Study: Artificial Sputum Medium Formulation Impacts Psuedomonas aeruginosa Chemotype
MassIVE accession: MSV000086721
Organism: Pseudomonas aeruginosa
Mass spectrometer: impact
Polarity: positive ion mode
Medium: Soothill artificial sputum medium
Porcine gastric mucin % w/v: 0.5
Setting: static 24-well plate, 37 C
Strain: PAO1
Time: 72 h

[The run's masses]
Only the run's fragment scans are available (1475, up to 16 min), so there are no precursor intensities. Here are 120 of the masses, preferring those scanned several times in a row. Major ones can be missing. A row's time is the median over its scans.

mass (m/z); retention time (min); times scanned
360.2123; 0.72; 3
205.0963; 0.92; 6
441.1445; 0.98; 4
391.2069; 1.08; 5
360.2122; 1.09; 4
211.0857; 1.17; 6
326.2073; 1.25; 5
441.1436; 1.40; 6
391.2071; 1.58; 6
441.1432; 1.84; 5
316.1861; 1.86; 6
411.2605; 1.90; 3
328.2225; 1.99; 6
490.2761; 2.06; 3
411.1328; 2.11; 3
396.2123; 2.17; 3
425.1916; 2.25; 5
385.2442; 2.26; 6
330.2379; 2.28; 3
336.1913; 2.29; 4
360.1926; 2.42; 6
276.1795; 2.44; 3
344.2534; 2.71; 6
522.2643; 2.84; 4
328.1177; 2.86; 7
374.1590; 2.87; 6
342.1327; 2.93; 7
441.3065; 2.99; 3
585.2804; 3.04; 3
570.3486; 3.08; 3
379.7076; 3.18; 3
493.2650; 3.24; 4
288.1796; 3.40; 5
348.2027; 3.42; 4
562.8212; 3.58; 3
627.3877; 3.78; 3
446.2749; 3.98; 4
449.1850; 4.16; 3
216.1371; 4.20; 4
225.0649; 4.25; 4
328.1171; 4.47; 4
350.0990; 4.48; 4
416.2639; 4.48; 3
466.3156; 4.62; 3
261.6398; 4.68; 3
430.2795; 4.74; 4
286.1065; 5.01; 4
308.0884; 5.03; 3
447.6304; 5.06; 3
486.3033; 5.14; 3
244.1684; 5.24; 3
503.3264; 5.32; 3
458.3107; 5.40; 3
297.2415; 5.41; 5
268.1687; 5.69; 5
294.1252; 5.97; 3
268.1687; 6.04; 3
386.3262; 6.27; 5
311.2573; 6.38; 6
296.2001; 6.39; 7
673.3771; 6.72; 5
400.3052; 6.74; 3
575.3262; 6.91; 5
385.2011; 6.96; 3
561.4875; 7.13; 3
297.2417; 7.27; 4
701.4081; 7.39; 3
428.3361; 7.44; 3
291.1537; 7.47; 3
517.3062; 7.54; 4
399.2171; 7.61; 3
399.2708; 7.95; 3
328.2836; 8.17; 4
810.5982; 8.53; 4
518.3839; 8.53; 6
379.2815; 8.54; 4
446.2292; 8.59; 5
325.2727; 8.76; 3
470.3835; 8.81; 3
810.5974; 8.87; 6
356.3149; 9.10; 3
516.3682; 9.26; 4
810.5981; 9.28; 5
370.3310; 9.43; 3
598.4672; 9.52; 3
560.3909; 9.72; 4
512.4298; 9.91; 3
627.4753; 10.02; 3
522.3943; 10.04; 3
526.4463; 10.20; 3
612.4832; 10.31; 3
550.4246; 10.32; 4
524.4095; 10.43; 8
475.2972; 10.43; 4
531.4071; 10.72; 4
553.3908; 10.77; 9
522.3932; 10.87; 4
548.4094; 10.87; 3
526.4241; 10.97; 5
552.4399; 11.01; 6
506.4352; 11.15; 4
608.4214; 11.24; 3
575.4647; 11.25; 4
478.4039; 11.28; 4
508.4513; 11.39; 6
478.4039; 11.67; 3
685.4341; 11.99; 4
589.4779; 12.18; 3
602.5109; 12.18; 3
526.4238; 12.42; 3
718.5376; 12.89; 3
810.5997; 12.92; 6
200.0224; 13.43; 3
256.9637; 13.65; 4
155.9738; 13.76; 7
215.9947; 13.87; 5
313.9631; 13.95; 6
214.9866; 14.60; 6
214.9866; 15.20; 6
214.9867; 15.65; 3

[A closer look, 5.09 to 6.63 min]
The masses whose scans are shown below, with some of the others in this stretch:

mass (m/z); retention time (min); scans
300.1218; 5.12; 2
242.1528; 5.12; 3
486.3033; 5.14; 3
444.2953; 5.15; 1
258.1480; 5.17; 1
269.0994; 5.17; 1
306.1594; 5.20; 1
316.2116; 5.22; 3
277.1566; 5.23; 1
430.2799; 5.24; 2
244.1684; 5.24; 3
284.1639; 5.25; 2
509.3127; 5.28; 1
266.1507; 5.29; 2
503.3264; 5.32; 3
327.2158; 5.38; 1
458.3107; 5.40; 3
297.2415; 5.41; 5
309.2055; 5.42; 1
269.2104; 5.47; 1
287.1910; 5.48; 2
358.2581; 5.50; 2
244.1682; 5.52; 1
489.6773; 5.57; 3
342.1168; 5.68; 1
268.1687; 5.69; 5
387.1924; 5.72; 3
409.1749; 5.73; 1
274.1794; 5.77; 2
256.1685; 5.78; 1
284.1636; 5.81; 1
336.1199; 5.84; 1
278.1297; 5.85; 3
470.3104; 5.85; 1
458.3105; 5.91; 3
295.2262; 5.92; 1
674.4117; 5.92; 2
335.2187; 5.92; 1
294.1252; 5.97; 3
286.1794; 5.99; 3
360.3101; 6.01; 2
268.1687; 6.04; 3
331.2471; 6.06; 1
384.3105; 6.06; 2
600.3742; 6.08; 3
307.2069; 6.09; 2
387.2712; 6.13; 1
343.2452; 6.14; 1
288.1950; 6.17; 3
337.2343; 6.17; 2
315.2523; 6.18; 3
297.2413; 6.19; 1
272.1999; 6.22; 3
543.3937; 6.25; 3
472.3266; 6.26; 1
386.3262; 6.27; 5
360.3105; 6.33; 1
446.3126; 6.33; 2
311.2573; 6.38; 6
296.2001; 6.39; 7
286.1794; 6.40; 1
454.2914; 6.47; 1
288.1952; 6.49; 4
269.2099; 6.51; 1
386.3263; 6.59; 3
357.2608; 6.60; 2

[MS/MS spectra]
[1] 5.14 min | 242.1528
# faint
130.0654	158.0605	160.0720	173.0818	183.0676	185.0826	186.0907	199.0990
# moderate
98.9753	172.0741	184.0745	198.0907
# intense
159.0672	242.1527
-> Assigned ions: 198.0907 C13H12NO+, 172.0741 C11H10NO+, 158.0605 C10H8NO+. Composition C16H20NO+; not identified further. Estimated probability 1.00. Likely class: Quinolines and derivatives.

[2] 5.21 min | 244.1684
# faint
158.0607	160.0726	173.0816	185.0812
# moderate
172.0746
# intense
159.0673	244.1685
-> [M+H]+ of C16H21NO: HHQ, CCCCCCCc1cc(=O)c2ccccc2[nH]1. Estimated probability 1.00. Likely class: Quinolines and derivatives.
Ranked candidates for C16H21NO [M+H]+:
  1.00 HHQ, CCCCCCCc1cc(=O)c2ccccc2[nH]1
  0.00 none of these

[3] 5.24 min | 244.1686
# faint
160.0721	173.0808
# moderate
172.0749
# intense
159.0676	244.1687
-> [M+H]+ of C16H21NO: HHQ, CCCCCCCc1cc(=O)c2ccccc2[nH]1. Estimated probability 1.00. Likely class: Quinolines and derivatives.
Ranked candidates for C16H21NO [M+H]+:
  1.00 HHQ, CCCCCCCc1cc(=O)c2ccccc2[nH]1
  0.00 none of these

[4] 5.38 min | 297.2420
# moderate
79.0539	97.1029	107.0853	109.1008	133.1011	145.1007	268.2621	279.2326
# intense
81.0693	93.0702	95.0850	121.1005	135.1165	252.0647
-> Assigned ions: 135.1165 C10H15+, 95.0850 C7H11+, 93.0702 C7H9+, 81.0693 C6H9+. Composition C18H33O3+; not identified further. Estimated probability 0.99.

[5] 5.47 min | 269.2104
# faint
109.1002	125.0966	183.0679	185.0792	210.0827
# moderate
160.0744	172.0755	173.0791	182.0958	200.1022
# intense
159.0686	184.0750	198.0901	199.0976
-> Small ions: 125.0966 C8H13O+, 109.1002 C8H13+.

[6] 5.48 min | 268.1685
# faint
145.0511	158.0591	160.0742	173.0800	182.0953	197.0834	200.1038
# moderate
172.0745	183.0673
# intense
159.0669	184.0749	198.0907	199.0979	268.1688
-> Fragments: 198.0907 C13H12NO+, 184.0749 C12H10NO+, 172.0745 C11H10NO+, 160.0742 C10H10NO+. Level 4: C18H21NO | [M+H]+.

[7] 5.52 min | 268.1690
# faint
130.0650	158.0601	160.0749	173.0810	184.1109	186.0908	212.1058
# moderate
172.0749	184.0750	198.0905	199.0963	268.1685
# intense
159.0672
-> Fragments: 212.1058 C14H14NO+, 198.0905 C13H12NO+, 186.0908 C12H12NO+, 184.0750 C12H10NO+, 172.0749 C11H10NO+, 160.0749 C10H10NO+. Level 3: related to the [M+H]+ ion of 2-(hept-2-en-1-yl)quinolin-4(1H)-one, CCCCC=CCc1cc(=O)c2ccccc2[nH]1, with +C2H2 (+26.0157 Da). So [M+H]+ of C18H21NO. Reads as C2H2 more (two carbons and a double bond).

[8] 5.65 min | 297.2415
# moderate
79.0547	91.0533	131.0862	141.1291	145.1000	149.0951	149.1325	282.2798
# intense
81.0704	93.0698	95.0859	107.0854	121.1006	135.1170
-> Assigned product ions: 135.1170 C10H15+, 121.1006 C9H13+, 107.0854 C8H11+, 95.0859 C7H11+, 93.0698 C7H9+, 81.0704 C6H9+. Composition C18H33O3+; not identified further. Estimated probability 1.00.

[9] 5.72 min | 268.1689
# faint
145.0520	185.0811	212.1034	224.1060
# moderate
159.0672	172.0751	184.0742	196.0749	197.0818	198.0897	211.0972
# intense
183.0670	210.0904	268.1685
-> Assigned product ions: 224.1060 C15H14NO+, 210.0904 C14H12NO+, 198.0897 C13H12NO+, 196.0749 C13H10NO+, 172.0751 C11H10NO+. Ion C18H22NO+; neutral C18H21NO, RDBE 9; structure open.

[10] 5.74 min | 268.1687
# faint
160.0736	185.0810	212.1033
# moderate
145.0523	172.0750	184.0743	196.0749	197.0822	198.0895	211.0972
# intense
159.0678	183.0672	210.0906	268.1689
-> Fragments: 210.0906 C14H12NO+, 196.0749 C13H10NO+. Ion C18H22NO+; neutral C18H21NO, RDBE 9; structure open.

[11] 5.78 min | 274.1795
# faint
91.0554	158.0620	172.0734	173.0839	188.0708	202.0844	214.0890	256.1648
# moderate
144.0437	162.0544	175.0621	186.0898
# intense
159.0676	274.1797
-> Fragment formulas: 186.0898 C12H12NO+, 162.0544 C9H8NO2+. Likely formula C17H23NO2 ([M+H]+, ion C17H24NO2+). Estimated probability 0.94. Likely class: Quinolines and derivatives.
Ranked candidates for C17H23NO2 [M+H]+:
  0.48 2-n-octyl-4-hydroxyquinoline N-oxide, CCCCCCCCc1cc(O)c2ccccc2[n+]1[O-]
  0.05 2-heptyl-1-methoxy-4(1H)-quinolinone, CCCCCCCc1cc(=O)c2ccccc2n1OC
  0.47 none of these

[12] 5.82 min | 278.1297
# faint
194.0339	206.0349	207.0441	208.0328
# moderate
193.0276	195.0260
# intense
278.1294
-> Likely formula C16H20ClNO ([M+H]+, ion C16H21ClNO+). Estimated probability 0.99. Likely class: Quinolines and derivatives.

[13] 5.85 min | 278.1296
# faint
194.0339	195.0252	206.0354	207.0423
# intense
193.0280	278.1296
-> Likely formula C16H20ClNO ([M+H]+, ion C16H21ClNO+). Estimated probability 1.00. Likely class: Quinolines and derivatives.

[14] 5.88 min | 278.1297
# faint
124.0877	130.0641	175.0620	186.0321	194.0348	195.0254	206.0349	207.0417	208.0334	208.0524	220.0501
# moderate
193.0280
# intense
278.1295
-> Peaks explained: 206.0349 C11H9ClNO+, 194.0348 C10H9ClNO+, 130.0641 C9H8N+. Likely formula C16H20ClNO ([M+H]+, ion C16H21ClNO+). Estimated probability 0.99. Likely class: Quinolines and derivatives.

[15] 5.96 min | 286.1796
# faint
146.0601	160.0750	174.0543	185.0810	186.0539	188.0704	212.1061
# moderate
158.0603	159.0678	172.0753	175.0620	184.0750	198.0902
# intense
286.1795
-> Fragments: 198.0902 C13H12NO+, 184.0750 C12H10NO+. C18H23NO2, [M+H]+, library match (level 2). SMILES CCCCCC=CCc1c(C)c(O)c2ccccc2[n+]1[O-]

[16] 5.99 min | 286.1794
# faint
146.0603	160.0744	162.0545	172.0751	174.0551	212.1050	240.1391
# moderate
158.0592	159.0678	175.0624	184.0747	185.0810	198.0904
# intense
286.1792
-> Fragments: 198.0904 C13H12NO+, 184.0747 C12H10NO+, 158.0592 C10H8NO+. C18H23NO2, [M+H]+, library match (level 2). SMILES CCCCCC=CCc1c(C)c(O)c2ccccc2[n+]1[O-]

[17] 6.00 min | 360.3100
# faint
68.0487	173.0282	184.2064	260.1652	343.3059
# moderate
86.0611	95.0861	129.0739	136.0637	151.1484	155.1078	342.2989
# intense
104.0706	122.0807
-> Fragments: 342.2989 C20H40NO3+, 151.1484 C11H19+, 122.0807 C4H12NO3+, 104.0706 C4H10NO2+. Composition C20H42NO4+; not identified further. Estimated probability 0.98. Likely class: Fatty Acyls.

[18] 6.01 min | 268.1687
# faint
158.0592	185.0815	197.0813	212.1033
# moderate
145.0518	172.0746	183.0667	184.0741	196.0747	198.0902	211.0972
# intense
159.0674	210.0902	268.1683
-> Peaks explained: 210.0902 C14H12NO+, 196.0747 C13H10NO+, 172.0746 C11H10NO+. Formula C18H21NO ([M+H]+), rings plus double bonds: 9. No structure assigned.

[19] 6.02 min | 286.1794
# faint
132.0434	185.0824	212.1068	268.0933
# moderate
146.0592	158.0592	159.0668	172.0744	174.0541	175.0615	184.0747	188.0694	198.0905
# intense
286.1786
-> Assigned ions: 198.0905 C13H12NO+, 184.0747 C12H10NO+, 158.0592 C10H8NO+, 146.0592 C9H8NO+. [M+H]+ of C18H23NO2; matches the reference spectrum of CCCCCC=CCc1c(C)c(O)c2ccccc2[n+]1[O-].

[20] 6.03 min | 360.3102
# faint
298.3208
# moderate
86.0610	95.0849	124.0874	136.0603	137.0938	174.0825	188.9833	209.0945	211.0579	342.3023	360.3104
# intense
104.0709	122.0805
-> Fragments: 136.0603 C4H10NO4+, 122.0805 C4H12NO3+, 104.0709 C4H10NO2+, 95.0849 C7H11+. Composition C20H42NO4+; not identified further. Estimated probability 0.95. Likely class: Fatty Acyls.

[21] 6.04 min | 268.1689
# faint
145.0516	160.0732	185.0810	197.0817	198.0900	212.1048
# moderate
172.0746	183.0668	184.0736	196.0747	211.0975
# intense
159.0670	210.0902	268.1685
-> Formula only (level 4): C18H21NO, [M+H]+.

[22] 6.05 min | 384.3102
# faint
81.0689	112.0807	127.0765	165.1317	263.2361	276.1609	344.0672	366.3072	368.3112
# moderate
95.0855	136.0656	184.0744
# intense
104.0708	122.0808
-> Peaks explained: 263.2361 C18H31O+, 122.0808 C4H12NO3+, 104.0708 C4H10NO2+, 95.0855 C7H11+, 81.0689 C6H9+. Composition C22H42NO4+; not identified further. Estimated probability 0.97.

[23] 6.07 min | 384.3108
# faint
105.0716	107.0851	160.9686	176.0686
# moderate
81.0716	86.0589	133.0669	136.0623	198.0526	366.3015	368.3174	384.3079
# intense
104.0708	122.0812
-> Assigned ions: 366.3015 C22H40NO3+, 122.0812 C4H12NO3+, 107.0851 C8H11+, 104.0708 C4H10NO2+, 86.0589 C4H8NO+. Composition C22H42NO4+; not identified further. Estimated probability 0.95.

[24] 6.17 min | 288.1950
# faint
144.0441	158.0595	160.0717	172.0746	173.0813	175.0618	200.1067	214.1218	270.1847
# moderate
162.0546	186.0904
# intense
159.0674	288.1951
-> Fragments: 186.0904 C12H12NO+, 162.0546 C9H8NO2+. Composition C18H26NO2+; not identified further. Estimated probability 1.00. Likely class: Quinolines and derivatives.

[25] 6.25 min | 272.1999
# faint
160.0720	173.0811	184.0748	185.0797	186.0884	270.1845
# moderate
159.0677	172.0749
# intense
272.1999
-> Likely 2-Nonylquinolin-4(1h)-One, CCCCCCCCCc1cc(=O)c2ccccc2[nH]1 or a close isomer (C18H25NO, [M+H]+). Estimated probability 0.83. Likely class: Quinolines and derivatives.
Ranked candidates for C18H25NO [M+H]+:
  0.33 2-Nonylquinolin-4(1h)-One, CCCCCCCCCc1cc(=O)c2ccccc2[nH]1
  0.04 3-methyl-2-octyl-1H-quinolin-4-one, CCCCCCCCc1[nH]c2ccccc2c(=O)c1C
  0.63 none of these

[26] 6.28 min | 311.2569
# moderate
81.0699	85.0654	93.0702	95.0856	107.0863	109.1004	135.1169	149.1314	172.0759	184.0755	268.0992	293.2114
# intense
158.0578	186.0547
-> Small ions: 135.1169 C10H15+, 109.1004 C8H13+, 107.0863 C8H11+, 95.0856 C7H11+, 81.0699 C6H9+.

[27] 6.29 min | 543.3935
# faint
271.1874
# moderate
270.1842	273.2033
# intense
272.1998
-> Comes out with scan 25, and the two masses fit one molecule, C18H25NO, as [M+H]+ there and [2M+H]+ here. That would make the ion C36H51N2O2+.

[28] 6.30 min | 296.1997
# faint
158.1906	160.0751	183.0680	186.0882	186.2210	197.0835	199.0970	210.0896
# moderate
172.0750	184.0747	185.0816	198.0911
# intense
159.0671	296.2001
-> Small ions: 158.1906 C10H24N+. Candidate ion formulas, none certain: C20H26NO+ 0.86. The first would be C20H25NO as [M+H]+.

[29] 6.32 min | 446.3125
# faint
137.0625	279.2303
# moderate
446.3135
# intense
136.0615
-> Assigned product ions: 279.2303 C18H31O2+, 136.0615 C5H6N5+. Ion formula probably C24H40N5O3+. Estimated probability 0.52.
Ranked candidates for C24H39N5O3 [M+H]+:
  0.11 COC(=O)CCCCCCCCCCCCCCCCC(=O)Nc1ncnc2nc[nH]c12 (in silico)
  0.89 none of these

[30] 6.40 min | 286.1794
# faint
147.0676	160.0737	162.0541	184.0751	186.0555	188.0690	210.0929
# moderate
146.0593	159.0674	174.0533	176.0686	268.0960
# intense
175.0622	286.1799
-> Assigned product ions: 174.0533 C10H8NO2+, 146.0593 C9H8NO+. Tentatively 1-hydroxy-2-(non-1-en-1-yl)quinolin-4-one, CCCCCCCC=Cc1cc(=O)c2ccccc2n1O (C18H23NO2, [M+H]+). Estimated probability 0.57. Likely class: Quinolines and derivatives.
Ranked candidates for C18H23NO2 [M+H]+:
  0.57 1-hydroxy-2-(non-1-en-1-yl)quinolin-4-one, CCCCCCCC=Cc1cc(=O)c2ccccc2n1O
  0.13 CCCCCC=CCc1c(C)c(O)c2ccccc2[n+]1[O-]
  0.30 none of these

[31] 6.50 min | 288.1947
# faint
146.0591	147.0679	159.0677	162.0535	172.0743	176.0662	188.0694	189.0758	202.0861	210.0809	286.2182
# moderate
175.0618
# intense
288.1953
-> Assigned ions: 202.0861 C12H12NO2+, 188.0694 C11H10NO2+. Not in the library, but it fragments like 1-Methyl-2-nonylquinolin-4(1H)-one (CCCCCCCCCc1cc(=O)c2ccccc2n1C) offset by +1.9793 = +O -CH2. Ion C18H26NO2+, neutral C18H25NO2. The link is tentative.

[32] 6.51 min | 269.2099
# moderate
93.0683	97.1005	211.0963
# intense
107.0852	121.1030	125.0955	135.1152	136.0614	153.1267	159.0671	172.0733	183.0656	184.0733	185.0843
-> Small ions: 107.0852 C8H11+, 97.1005 C7H13+.

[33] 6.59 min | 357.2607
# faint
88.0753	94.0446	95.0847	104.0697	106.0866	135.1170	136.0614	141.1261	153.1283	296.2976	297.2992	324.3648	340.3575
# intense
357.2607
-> Ion formula probably C20H37O5+. This scan alone may not settle the call.

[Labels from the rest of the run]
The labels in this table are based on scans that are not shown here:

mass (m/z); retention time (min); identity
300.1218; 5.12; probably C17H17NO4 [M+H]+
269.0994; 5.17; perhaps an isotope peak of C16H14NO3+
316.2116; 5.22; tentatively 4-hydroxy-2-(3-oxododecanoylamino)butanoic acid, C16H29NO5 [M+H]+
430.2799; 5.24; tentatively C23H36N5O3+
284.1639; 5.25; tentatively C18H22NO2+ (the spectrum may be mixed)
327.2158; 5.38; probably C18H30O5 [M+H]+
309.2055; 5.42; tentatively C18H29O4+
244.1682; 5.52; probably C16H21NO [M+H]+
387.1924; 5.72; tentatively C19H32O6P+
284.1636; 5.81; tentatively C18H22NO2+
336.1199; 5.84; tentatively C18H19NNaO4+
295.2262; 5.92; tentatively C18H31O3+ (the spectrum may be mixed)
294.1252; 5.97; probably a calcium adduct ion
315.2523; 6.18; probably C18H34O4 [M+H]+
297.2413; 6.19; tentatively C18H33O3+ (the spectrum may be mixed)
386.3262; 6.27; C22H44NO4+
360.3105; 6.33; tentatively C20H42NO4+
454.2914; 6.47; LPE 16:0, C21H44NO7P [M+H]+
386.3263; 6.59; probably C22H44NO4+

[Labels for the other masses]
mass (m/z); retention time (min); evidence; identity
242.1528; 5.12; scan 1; C16H20NO+
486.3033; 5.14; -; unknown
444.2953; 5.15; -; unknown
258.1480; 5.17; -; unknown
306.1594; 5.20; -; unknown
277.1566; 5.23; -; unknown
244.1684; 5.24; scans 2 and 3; HHQ, C16H21NO [M+H]+
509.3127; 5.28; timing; probably [2M+Na]+ of the molecule that gives 244.1684 (HHQ)
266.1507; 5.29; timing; probably [M+Na]+ of the molecule that gives 244.1684 (HHQ)
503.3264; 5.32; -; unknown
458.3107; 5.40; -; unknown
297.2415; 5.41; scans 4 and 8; C18H33O3+
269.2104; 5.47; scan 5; unknown
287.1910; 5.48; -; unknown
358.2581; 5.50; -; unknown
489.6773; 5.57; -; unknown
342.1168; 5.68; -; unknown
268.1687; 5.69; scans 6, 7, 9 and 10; probably C18H21NO [M+H]+
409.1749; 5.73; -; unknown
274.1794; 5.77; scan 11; probably C17H23NO2 [M+H]+
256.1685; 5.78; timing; probably [M+H-H2O]+ of the molecule that gives 274.1794 (C17H23NO2)
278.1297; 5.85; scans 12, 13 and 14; probably C16H20ClNO [M+H]+
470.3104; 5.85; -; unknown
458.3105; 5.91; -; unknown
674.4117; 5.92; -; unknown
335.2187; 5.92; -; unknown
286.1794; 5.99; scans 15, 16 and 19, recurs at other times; putatively CCCCCC=CCc1c(C)c(O)c2ccccc2[n+]1[O-], C18H23NO2 [M+H]+ (perhaps background, or a peak's tail)
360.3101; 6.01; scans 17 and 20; C20H42NO4+
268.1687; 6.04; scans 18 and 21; probably C18H21NO [M+H]+
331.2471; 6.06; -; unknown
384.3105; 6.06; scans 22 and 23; C22H42NO4+
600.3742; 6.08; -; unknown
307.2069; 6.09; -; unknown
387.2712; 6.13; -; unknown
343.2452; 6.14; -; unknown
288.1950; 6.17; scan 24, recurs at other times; C18H26NO2+ (perhaps background, or a peak's tail)
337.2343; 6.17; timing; probably [M+Na]+ of the molecule that gives 315.2523 (C18H34O4)
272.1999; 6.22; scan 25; likely 2-Nonylquinolin-4(1h)-One or an isomer, C18H25NO [M+H]+
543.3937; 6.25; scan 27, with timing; probably [2M+H]+ of the molecule that gives 272.1999 (likely 2-Nonylquinolin-4(1h)-One or an isomer)
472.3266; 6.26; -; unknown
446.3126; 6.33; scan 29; tentatively C24H40N5O3+
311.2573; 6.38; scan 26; unknown
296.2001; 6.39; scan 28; unknown
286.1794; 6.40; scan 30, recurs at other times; tentatively 1-hydroxy-2-(non-1-en-1-yl)quinolin-4-one, C18H23NO2 [M+H]+ (perhaps background, or a peak's tail)
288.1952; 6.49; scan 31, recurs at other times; C18H26NO2+ (perhaps background, or a peak's tail)
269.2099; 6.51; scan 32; unknown
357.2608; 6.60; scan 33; tentatively C20H37O5+

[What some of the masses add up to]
- At 5.24 min, 3 masses probably come from one molecule, HHQ (C16H21NO): 244.1684 [M+H]+, 266.1507 [M+Na]+ and 509.3127 [2M+Na]+.
- At 5.77 min, 2 masses probably come from one molecule, C17H23NO2: 274.1794 [M+H]+ and 256.1685 [M+H-H2O]+.
- At 6.18 min, 2 masses probably come from one molecule, C18H34O4: 315.2523 [M+H]+ and 337.2343 [M+Na]+.
- At 6.22 min, 2 masses probably come from one molecule, likely 2-Nonylquinolin-4(1h)-One or an isomer (C18H25NO): 272.1999 [M+H]+ and 543.3937 [2M+H]+.